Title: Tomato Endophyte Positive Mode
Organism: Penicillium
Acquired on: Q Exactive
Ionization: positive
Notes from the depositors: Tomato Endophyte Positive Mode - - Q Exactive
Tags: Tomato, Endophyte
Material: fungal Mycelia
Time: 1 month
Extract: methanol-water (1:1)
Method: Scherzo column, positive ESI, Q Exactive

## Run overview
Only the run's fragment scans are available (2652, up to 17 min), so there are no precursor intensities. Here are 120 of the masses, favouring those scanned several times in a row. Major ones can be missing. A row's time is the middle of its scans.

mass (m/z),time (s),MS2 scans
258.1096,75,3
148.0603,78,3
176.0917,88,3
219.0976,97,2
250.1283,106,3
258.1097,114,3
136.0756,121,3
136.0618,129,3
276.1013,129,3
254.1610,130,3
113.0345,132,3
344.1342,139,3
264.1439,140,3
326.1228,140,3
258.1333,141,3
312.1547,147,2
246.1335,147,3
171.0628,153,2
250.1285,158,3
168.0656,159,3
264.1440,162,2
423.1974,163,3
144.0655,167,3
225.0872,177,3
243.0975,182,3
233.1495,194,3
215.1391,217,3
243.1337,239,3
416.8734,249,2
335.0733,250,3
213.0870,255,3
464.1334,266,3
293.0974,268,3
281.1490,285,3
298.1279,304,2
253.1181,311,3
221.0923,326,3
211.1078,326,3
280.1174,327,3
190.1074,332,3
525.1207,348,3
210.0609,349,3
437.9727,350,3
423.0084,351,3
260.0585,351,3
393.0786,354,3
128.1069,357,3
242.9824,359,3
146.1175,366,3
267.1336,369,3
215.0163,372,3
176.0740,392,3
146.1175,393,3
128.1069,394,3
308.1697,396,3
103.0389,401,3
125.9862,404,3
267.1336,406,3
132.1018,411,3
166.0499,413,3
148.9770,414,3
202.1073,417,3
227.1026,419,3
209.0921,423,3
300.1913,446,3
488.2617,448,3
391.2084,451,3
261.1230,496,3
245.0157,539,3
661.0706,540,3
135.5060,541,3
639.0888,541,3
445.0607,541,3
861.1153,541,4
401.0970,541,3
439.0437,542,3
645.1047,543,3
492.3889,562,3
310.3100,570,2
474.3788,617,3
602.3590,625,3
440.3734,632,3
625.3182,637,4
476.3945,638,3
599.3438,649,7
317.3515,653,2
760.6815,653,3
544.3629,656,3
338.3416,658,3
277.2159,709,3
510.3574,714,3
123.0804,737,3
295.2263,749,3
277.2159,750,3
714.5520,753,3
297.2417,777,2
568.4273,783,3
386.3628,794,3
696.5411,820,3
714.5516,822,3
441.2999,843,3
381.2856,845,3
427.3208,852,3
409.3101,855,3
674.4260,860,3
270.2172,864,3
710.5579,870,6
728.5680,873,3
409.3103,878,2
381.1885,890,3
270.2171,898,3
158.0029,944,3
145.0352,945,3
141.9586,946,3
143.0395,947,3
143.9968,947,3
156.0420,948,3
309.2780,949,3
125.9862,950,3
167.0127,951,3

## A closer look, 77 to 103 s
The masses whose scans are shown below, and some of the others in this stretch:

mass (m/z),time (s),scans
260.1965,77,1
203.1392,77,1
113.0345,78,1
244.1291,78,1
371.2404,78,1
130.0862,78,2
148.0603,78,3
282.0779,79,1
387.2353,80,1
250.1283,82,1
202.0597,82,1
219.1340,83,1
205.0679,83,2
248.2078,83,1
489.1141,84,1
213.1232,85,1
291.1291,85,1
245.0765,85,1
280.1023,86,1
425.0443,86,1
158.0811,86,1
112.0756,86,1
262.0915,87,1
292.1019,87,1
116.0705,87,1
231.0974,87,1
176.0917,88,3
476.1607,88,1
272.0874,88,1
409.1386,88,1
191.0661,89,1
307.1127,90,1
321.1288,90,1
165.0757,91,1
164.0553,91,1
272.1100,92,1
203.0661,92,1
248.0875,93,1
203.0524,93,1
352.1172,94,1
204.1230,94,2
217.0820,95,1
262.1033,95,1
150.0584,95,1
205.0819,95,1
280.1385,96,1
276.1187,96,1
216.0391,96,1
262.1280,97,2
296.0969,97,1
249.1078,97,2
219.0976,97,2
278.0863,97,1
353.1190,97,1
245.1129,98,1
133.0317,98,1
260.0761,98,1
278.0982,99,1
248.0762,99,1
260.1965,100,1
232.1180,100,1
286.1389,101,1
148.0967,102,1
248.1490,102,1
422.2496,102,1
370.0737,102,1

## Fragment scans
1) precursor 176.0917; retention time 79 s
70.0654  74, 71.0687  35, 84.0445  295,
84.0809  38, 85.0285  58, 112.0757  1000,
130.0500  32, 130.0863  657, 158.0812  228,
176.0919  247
The precursor loses CH2O2 (formic acid (or H2O + CO)) to 130.0863. Level 2: C7H13NO4 | [M+H]+ | CCNC(CCC(=O)O)C(=O)O

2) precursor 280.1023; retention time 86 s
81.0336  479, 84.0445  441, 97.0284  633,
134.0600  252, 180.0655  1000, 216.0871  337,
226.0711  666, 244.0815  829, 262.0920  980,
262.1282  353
Assigned product ions: 262.0920 C10H16NO7+, 244.0815 C10H14NO6+, 180.0655 C9H10NO3+. Likely formula C10H17NO8 ([M+H]+, ion C10H18NO8+). Estimated probability 0.98.
Structure candidates for C10H17NO8 [M+H]+, most likely first:
O=C(O)CCC(NCC1(O)OCC(O)C1O)C(=O)O (in silico) (0.07)
O=C(O)CCC(NCC(=O)C(O)C(O)CO)C(=O)O (in silico) (0.04)
NC(CCC(=O)O)C(=O)OCC1OC(O)C(O)C1O (0.04)
not listed (0.85)

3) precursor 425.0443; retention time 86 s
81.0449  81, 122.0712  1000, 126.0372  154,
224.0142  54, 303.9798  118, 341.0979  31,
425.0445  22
The ion is C12H19N4O7P2S+. Estimated probability 1.00. Likely class: Diazines.

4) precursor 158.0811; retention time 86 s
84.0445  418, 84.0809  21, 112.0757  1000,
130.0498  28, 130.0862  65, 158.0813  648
Appears at about the same time as scan 1, and together they fit one molecule, C7H13NO4, as [M+H]+ there and [M+H-H2O]+ here. That would make the ion C7H12NO3+.

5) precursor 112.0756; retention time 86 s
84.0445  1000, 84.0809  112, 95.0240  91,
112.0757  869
Fragment formulas: 84.0809 C5H10N+, 84.0445 C4H6NO+. The ion is C6H10NO+. Estimated probability 1.00.

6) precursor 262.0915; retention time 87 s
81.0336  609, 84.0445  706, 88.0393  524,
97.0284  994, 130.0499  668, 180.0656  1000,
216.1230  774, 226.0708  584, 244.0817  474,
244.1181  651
Comes out with scan 2, and the two masses fit one molecule, C10H17NO8, as [M+H]+ there and [M+H-H2O]+ here. The ion is then C10H16NO7+.

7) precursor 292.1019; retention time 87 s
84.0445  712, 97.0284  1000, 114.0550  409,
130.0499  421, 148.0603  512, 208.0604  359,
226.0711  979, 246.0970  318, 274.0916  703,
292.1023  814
Peaks explained: 274.0916 C11H16NO7+, 226.0711 C10H12NO5+, 97.0284 C5H5O2+, 84.0445 C4H6NO+. The ion is C11H18NO8+. Estimated probability 1.00.

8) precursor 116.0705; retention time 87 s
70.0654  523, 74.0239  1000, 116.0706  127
Assigned ions: 74.0239 C2H4NO2+, 70.0654 C4H8N+. The ion is C5H10NO2+. Estimated probability 1.00. Likely class: Carboxylic acids and derivatives.

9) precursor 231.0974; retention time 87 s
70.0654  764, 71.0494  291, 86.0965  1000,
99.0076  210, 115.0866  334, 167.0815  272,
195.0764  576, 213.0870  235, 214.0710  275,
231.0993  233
Fragment formulas: 214.0710 C9H12NO5+, 195.0764 C9H11N2O3+, 115.0866 C5H11N2O+, 86.0965 C5H12N+, 71.0494 C4H7O+, 70.0654 C4H8N+. Likely formula C9H14N2O5 ([M+H]+, ion C9H15N2O5+). Estimated probability 0.92. Likely class: Carboxylic acids and derivatives.
Structure candidates for C9H14N2O5 [M+H]+, most likely first:
NCCCC(NC(=O)C=CC(=O)O)C(=O)O (in silico) (0.22)
not listed (0.78)

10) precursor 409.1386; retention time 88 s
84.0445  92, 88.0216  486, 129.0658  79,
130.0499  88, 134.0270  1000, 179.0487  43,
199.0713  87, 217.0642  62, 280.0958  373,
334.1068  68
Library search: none. Ranked ion formulas (unconfirmed): C20H23F2N2O3S+, score 0.80; C14H25N4O8S+, score 0.20. The first would be C20H22F2N2O3S as [M+H]+. Under C20H23F2N2O3S+: assigned product ions: 134.0270 C4H8NO2S+, 88.0216 C3H6NS+, 84.0445 C4H6NO+. Mass differences fit C5H7NO3 to 280.0958.

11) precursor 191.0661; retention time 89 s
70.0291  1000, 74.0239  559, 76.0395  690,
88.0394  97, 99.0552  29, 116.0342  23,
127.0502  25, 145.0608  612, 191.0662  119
Fragment formulas: 145.0608 C5H9N2O3+, 88.0394 C3H6NO2+, 76.0395 C2H6NO2+, 74.0239 C2H4NO2+, 70.0291 C3H4NO+. [M+H]+ of C6H10N2O5; best candidate, uncertain: H-ASP(GLY-OH)-OH, NC(CC(=O)NCC(=O)O)C(=O)O. Estimated probability 0.57. Likely class: Carboxylic acids and derivatives.
Structure candidates for C6H10N2O5 [M+H]+, most likely first:
H-ASP(GLY-OH)-OH, NC(CC(=O)NCC(=O)O)C(=O)O (0.57)
NC(CC(=O)O)C(=O)NCC(=O)O (0.08)
not listed (0.35)

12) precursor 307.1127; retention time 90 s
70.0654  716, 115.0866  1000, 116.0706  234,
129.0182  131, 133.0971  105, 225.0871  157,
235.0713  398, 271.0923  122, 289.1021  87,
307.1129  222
Fragment formulas: 235.0713 C11H11N2O4+, 225.0871 C10H13N2O4+, 129.0182 C5H5O4+, 116.0706 C5H10NO2+, 115.0866 C5H11N2O+, 70.0654 C4H8N+. Likely formula C11H18N2O8 ([M+H]+, ion C11H19N2O8+). Estimated probability 0.98. Likely class: Carboxylic acids and derivatives.
Structure candidates for C11H18N2O8 [M+H]+, most likely first:
NCCCC(NC(=O)CC(O)(CC(=O)O)C(=O)O)C(=O)O (in silico) (0.12)
delta-Citryl-d-ornithine, NC(CCCNC(=O)CC(O)(CC(=O)O)C(=O)O)C(=O)O (0.08)
NCCCC(NC(=O)C(O)(CC(=O)O)CC(=O)O)C(=O)O (in silico) (0.03)
not listed (0.77)

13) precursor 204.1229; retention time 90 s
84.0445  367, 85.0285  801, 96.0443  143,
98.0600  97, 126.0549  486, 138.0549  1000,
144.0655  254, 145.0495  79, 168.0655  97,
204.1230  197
Assigned ions: 138.0549 C7H8NO2+, 126.0549 C6H8NO2+, 85.0285 C4H5O2+. Tentatively Acetylcarnitine, CC(=O)OC(CC(=O)O)C[N+](C)(C)C or a related isomer (C9H18NO4, [M]+). Estimated probability 0.56.

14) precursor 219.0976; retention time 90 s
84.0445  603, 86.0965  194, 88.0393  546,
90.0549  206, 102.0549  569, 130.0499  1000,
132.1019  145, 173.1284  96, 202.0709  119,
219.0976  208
Fragment formulas: 130.0499 C5H8NO3+, 102.0549 C4H8NO2+, 84.0445 C4H6NO+. Likely formula C8H14N2O5 ([M+H]+, ion C8H15N2O5+). Estimated probability 0.99. Likely class: Carboxylic acids and derivatives.
Structure candidates for C8H14N2O5 [M+H]+, most likely first:
CC(=O)NC(CNC(C)C(=O)O)C(=O)O (in silico) (0.08)
Alanine glutamate, CC(N)C(=O)NC(CCC(=O)O)C(=O)O (0.06)
CC(=O)NC(COC(=O)C(C)N)C(=O)O (in silico) (0.04)
not listed (0.82)

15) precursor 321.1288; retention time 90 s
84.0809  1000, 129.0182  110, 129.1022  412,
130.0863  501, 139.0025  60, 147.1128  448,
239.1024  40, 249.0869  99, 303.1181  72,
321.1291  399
Assigned product ions: 130.0863 C6H12NO2+, 84.0809 C5H10N+. Likely formula C12H20N2O8 ([M+H]+, ion C12H21N2O8+). Estimated probability 0.98. Likely class: Carboxylic acids and derivatives.
Structure candidates for C12H20N2O8 [M+H]+, most likely first:
NCCCCC(NC(=O)C(O)(CC(=O)O)CC(=O)O)C(=O)O (in silico) (0.07)
NCCCCC(NC(=O)CC(O)(CC(=O)O)C(=O)O)C(=O)O (in silico) (0.05)
NC(CCCCNC(=O)C(O)(CC(=O)O)CC(=O)O)C(=O)O (0.05)
not listed (0.83)

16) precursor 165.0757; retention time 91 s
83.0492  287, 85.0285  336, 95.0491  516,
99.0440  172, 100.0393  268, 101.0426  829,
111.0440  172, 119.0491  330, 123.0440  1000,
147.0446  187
Fragments: 111.0440 C6H7O2+, 99.0440 C5H7O2+, 85.0285 C4H5O2+, 83.0492 C5H7O+. The ion is C6H13O5+. Much of the strong signal is not assigned to this ion.

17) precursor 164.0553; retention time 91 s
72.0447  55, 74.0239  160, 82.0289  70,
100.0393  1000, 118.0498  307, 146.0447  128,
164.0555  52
Assigned ions: 118.0498 C4H8NO3+, 100.0393 C4H6NO2+, 74.0239 C2H4NO2+. The ion is C5H10NO5+. Estimated probability 1.00. Likely class: Carboxylic acids and derivatives.

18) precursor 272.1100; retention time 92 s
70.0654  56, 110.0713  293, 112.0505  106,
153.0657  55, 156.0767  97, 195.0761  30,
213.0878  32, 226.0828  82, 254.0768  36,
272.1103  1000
Best ion formula, uncertain: C10H19NNaO6+. Another ion of the same compound would help confirm this.

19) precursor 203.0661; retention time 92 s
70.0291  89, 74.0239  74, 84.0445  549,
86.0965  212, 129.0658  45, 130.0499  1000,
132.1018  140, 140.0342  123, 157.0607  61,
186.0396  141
Assigned ions: 186.0396 C7H8NO5+, 130.0499 C5H8NO3+, 84.0445 C4H6NO+, 70.0291 C3H4NO+. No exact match. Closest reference: Aceglutamide, CC(=O)NC(CCC(N)=O)C(=O)O ([M+H]+ 189.0870), shifted by +13.9793 (+O -H2). (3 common, 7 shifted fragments) So [M+H]+ of C7H10N2O5. The formula is firmer than the structure.

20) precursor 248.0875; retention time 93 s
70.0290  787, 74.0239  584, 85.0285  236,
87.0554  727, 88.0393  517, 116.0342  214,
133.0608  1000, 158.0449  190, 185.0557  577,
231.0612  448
Peaks explained: 185.0557 C7H9N2O4+, 133.0608 C4H9N2O3+, 88.0393 C3H6NO2+, 87.0554 C3H7N2O+, 74.0239 C2H4NO2+, 70.0290 C3H4NO+. The ion is C8H14N3O6+. Estimated probability 1.00. Likely class: Carboxylic acids and derivatives.

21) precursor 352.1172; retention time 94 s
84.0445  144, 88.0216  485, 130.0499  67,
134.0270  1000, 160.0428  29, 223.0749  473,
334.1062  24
Fragment formulas: 134.0270 C4H8NO2S+, 88.0216 C3H6NS+. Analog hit: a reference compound | CC(=O)NC(CCSCC(N)C(=O)O)C(=O)O | [M+H]+ | delta +87.0320 | +C3H5NO2. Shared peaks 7, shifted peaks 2. That gives C12H21N3O7S ([M+H]+). Treat the relationship as a lead only.

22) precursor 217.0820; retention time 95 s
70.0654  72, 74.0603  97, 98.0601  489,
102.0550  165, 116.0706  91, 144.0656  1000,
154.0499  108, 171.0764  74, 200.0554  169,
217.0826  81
The ion is C8H13N2O5+. Estimated probability 0.99.
Structure candidates for C8H14N2O6 [M+H-H2O]+, most likely first:
beta-aspartyl-threonine, CC(O)C(NC(=O)CC(N)C(=O)O)C(=O)O (0.28)
not listed (0.72)

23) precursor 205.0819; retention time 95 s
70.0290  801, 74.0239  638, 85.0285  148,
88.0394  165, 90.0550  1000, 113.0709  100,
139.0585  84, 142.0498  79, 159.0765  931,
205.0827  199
Assigned ions: 159.0765 C6H11N2O3+, 90.0550 C3H8NO2+, 88.0394 C3H6NO2+, 85.0285 C4H5O2+, 74.0239 C2H4NO2+, 70.0290 C3H4NO+. Likely formula C7H12N2O5 ([M+H]+, ion C7H13N2O5+). Estimated probability 0.96.
Structure candidates for C7H12N2O5 [M+H]+, most likely first:
beta-aspartyl-alanine, CC(NC(=O)CC(N)C(=O)O)C(=O)O (0.38)
aspartylalanine, CC(NC(=O)C(N)CC(=O)O)C(=O)O (0.14)
Ala-asp, CC(N)C(=O)NC(CC(=O)O)C(=O)O (0.03)
not listed (0.45)

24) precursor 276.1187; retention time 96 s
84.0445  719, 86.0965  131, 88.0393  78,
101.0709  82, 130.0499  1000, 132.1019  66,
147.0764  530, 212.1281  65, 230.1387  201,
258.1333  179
Peaks explained: 147.0764 C5H11N2O3+, 130.0499 C5H8NO3+, 101.0709 C4H9N2O+, 88.0393 C3H6NO2+, 86.0965 C5H12N+, 84.0445 C4H6NO+. The ion is C10H18N3O6+. Estimated probability 1.00. Likely class: Carboxylic acids and derivatives.

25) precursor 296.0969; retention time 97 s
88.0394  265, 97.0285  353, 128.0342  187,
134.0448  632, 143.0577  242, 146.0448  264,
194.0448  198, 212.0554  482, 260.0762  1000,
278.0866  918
Assigned product ions: 278.0866 C10H16NO8+, 260.0762 C10H14NO7+, 134.0448 C4H8NO4+. Likely formula C10H17NO9 ([M+H]+, ion C10H18NO9+). Estimated probability 1.00. Likely class: Carboxylic acids and derivatives.
Structure candidates for C10H17NO9 [M+H]+, most likely first:
O=C(O)CC(NCC(=O)C(O)C(O)C(O)CO)C(=O)O (0.27)
O=C(O)CC(NCC1(O)OC(CO)C(O)C1O)C(=O)O (0.06)
not listed (0.67)

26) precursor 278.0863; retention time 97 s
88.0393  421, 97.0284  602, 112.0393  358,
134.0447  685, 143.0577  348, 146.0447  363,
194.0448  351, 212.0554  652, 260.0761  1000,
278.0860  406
Appears at about the same time as scan 25, and the two masses fit one molecule, C10H17NO9, as [M+H]+ there and [M+H-H2O]+ here. The ion is then C10H16NO8+.

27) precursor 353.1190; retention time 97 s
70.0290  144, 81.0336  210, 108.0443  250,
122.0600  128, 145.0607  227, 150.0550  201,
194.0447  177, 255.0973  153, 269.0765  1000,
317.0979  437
Assigned product ions: 317.0979 C12H17N2O8+, 269.0765 C11H13N2O6+, 150.0550 C8H8NO2+, 145.0607 C5H9N2O3+, 108.0443 C6H6NO+, 81.0336 C5H5O+. Best ion formula, uncertain: C12H21N2O10+. Estimated probability 0.67.
Structure candidates for C12H20N2O10 [M+H]+, most likely first:
O=CNCC(=O)NC1C(O)CC(O)(C(=O)O)OC1C(O)C(O)CO (in silico) (0.05)
CC(=O)NC1C(O)CC(O)(C(=O)NC(=O)O)OC1C(O)C(O)CO (0.04)
CC(=O)N(C(N)=O)C1C(O)CC(O)(C(=O)O)OC1C(O)C(O)CO (0.03)
not listed (0.88)

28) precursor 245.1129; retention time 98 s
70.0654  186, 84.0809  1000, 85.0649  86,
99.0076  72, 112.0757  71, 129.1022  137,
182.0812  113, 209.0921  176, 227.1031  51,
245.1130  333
Peaks explained: 209.0921 C10H13N2O3+, 182.0812 C9H12NO3+, 129.1022 C6H13N2O+, 85.0649 C5H9O+, 84.0809 C5H10N+, 70.0654 C4H8N+. Likely formula C10H16N2O5 ([M+H]+, ion C10H17N2O5+). Estimated probability 0.86. Likely class: Carboxylic acids and derivatives.
Structure candidates for C10H16N2O5 [M+H]+, most likely first:
Prolylglutamic acid, O=C(O)CCC(NC(=O)C1CCCN1)C(=O)O (0.06)
6-amino-2-[[(Z)-3-carboxyprop-2-enoyl]amino]hexanoic acid, NCCCCC(NC(=O)C=CC(=O)O)C(=O)O (0.04)
not listed (0.90)

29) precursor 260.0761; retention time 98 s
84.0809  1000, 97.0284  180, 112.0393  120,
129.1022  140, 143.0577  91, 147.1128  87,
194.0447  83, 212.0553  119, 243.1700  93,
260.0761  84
Appears at about the same time as scan 25, and the two masses fit one molecule, C10H17NO9, as [M+H]+ there and [M+H-2H2O]+ here. So this ion is probably C10H14NO7+.

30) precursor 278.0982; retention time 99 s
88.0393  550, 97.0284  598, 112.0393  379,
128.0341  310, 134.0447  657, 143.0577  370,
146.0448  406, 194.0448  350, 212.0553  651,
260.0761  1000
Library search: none. No formula scored well. Fragments with one fitting formula: 128.0341 C5H6NO3+, 112.0393 C5H6NO2+, 97.0284 C5H5O2+, 88.0393 C3H6NO2+.

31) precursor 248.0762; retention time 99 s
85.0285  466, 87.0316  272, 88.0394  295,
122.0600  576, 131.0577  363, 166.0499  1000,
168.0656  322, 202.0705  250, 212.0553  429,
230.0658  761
Assigned product ions: 230.0658 C9H12NO6+, 166.0499 C8H8NO3+, 122.0600 C7H8NO+. Likely formula C9H13NO7 ([M+H]+, ion C9H14NO7+). Estimated probability 0.72.

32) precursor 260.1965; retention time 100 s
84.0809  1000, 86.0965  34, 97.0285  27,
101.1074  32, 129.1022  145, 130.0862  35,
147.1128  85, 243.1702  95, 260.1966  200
Losses: H3N (ammonia) to 243.1702. Diagnostic: 86.0965 leucine/isoleucine immonium. Putatively H-Lys-Leu-OH (C12H25N3O3, [M+H]+): CC(C)CC(NC(=O)C(N)CCCCN)C(=O)O A positional isomer or stereoisomer could give the same spectrum. Belongs to Organic acids and derivatives / Carboxylic acids and derivatives.

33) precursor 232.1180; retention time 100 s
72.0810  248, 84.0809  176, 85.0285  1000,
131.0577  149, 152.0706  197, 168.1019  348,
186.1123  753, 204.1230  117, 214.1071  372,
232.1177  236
Assigned product ions: 214.1071 C10H16NO4+, 186.1123 C9H16NO3+, 168.1019 C9H14NO2+, 85.0285 C4H5O2+. Best ion formula, uncertain: C10H18NO5+. Estimated probability 0.52.

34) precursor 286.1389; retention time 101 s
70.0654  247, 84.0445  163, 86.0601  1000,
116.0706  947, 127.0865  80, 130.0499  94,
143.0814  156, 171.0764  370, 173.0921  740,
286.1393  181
Peaks explained: 173.0921 C7H13N2O3+, 171.0764 C7H11N2O3+, 116.0706 C5H10NO2+, 86.0601 C4H8NO+. Likely formula C12H19N3O5 ([M+H]+, ion C12H20N3O5+). Estimated probability 0.97. Likely class: Carboxylic acids and derivatives.
Structure candidates for C12H19N3O5 [M+H]+, most likely first:
O=C(NCC(=O)N1CCCC1C(=O)O)C1CC(O)CN1 (in silico) (0.22)
not listed (0.78)

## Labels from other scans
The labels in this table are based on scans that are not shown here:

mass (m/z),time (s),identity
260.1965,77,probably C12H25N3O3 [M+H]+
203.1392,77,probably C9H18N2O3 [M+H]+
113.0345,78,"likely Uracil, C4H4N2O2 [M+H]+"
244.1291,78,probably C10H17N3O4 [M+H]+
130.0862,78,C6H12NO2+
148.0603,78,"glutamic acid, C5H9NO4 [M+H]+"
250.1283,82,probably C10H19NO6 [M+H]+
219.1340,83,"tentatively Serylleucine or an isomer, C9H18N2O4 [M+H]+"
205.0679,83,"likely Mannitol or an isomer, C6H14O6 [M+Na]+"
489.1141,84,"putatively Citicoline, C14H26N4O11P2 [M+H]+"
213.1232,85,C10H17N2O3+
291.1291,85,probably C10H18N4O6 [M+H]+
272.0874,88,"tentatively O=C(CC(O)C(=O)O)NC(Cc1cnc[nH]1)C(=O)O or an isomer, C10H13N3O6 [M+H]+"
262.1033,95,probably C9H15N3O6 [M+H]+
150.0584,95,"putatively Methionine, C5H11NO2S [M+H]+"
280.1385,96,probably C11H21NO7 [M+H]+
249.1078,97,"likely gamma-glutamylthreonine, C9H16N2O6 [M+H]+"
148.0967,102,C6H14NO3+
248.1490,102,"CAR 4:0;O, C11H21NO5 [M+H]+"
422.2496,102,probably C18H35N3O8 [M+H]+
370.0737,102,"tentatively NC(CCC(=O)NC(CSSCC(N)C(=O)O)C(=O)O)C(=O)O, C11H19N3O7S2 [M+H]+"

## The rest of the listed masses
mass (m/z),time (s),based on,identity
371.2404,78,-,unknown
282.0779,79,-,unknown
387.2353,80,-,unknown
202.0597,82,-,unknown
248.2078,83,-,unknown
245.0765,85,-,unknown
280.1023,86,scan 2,probably C10H17NO8 [M+H]+
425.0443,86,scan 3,C12H19N4O7P2S+
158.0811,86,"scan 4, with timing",probably [M+H-H2O]+ of the molecule that gives 176.0917 (putatively CCNC(CCC(=O)O)C(=O)O)
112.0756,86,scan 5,C6H10NO+
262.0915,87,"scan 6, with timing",probably [M+H-H2O]+ of the molecule that gives 280.1023 (C10H17NO8)
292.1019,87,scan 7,C11H18NO8+
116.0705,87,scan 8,C5H10NO2+
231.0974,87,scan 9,probably C9H14N2O5 [M+H]+
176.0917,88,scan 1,"putatively CCNC(CCC(=O)O)C(=O)O, C7H13NO4 [M+H]+"
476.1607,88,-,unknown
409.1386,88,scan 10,unknown
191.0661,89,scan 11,"tentatively H-ASP(GLY-OH)-OH, C6H10N2O5 [M+H]+"
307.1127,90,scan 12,probably C11H18N2O8 [M+H]+
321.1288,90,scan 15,probably C12H20N2O8 [M+H]+
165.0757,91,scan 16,probably C6H13O5+ (the spectrum may be mixed)
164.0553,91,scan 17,C5H10NO5+
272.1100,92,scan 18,tentatively C10H19NNaO6+
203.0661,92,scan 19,probably C7H10N2O5 [M+H]+
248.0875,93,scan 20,C8H14N3O6+
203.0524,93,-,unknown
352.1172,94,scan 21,probably C12H21N3O7S [M+H]+
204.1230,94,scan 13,"tentatively Acetylcarnitine or an isomer, C9H18NO4 [M]+"
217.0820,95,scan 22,C8H13N2O5+
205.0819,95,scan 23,probably C7H12N2O5 [M+H]+
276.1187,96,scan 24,C10H18N3O6+
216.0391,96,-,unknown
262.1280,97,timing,probably [M+H-H2O]+ of the molecule that gives 280.1385 (C11H21NO7)
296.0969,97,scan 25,probably C10H17NO9 [M+H]+
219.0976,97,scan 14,probably C8H14N2O5 [M+H]+
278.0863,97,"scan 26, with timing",probably [M+H-H2O]+ of the molecule that gives 296.0969 (C10H17NO9)
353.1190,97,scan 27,tentatively C12H21N2O10+
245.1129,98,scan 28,probably C10H16N2O5 [M+H]+
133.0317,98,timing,probably [M+H-NH3]+ of the molecule that gives 150.0584 (putatively Methionine)
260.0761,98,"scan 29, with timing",probably [M+H-2H2O]+ of the molecule that gives 296.0969 (C10H17NO9)
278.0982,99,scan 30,unknown
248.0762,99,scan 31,probably C9H13NO7 [M+H]+
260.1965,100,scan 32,"putatively H-Lys-Leu-OH or an isomer, C12H25N3O3 [M+H]+"
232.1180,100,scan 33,tentatively C10H18NO5+
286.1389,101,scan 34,probably C12H19N3O5 [M+H]+

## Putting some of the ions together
- At 86 s, 2 masses probably come from one molecule, C10H17NO8: 280.1023 [M+H]+ and 262.0915 [M+H-H2O]+.
- At 88 s, 2 masses probably come from one molecule, putatively CCNC(CCC(=O)O)C(=O)O (C7H13NO4): 176.0917 [M+H]+ and 158.0811 [M+H-H2O]+.
- At 95 s, 2 masses probably come from one molecule, putatively Methionine (C5H11NO2S): 150.0584 [M+H]+ and 133.0317 [M+H-NH3]+.
- At 96 s, 2 masses probably come from one molecule, C11H21NO7: 280.1385 [M+H]+ and 262.1280 [M+H-H2O]+.
- At 97 s, 3 masses probably come from one molecule, C10H17NO9: 296.0969 [M+H]+, 278.0863 [M+H-H2O]+ and 260.0761 [M+H-2H2O]+.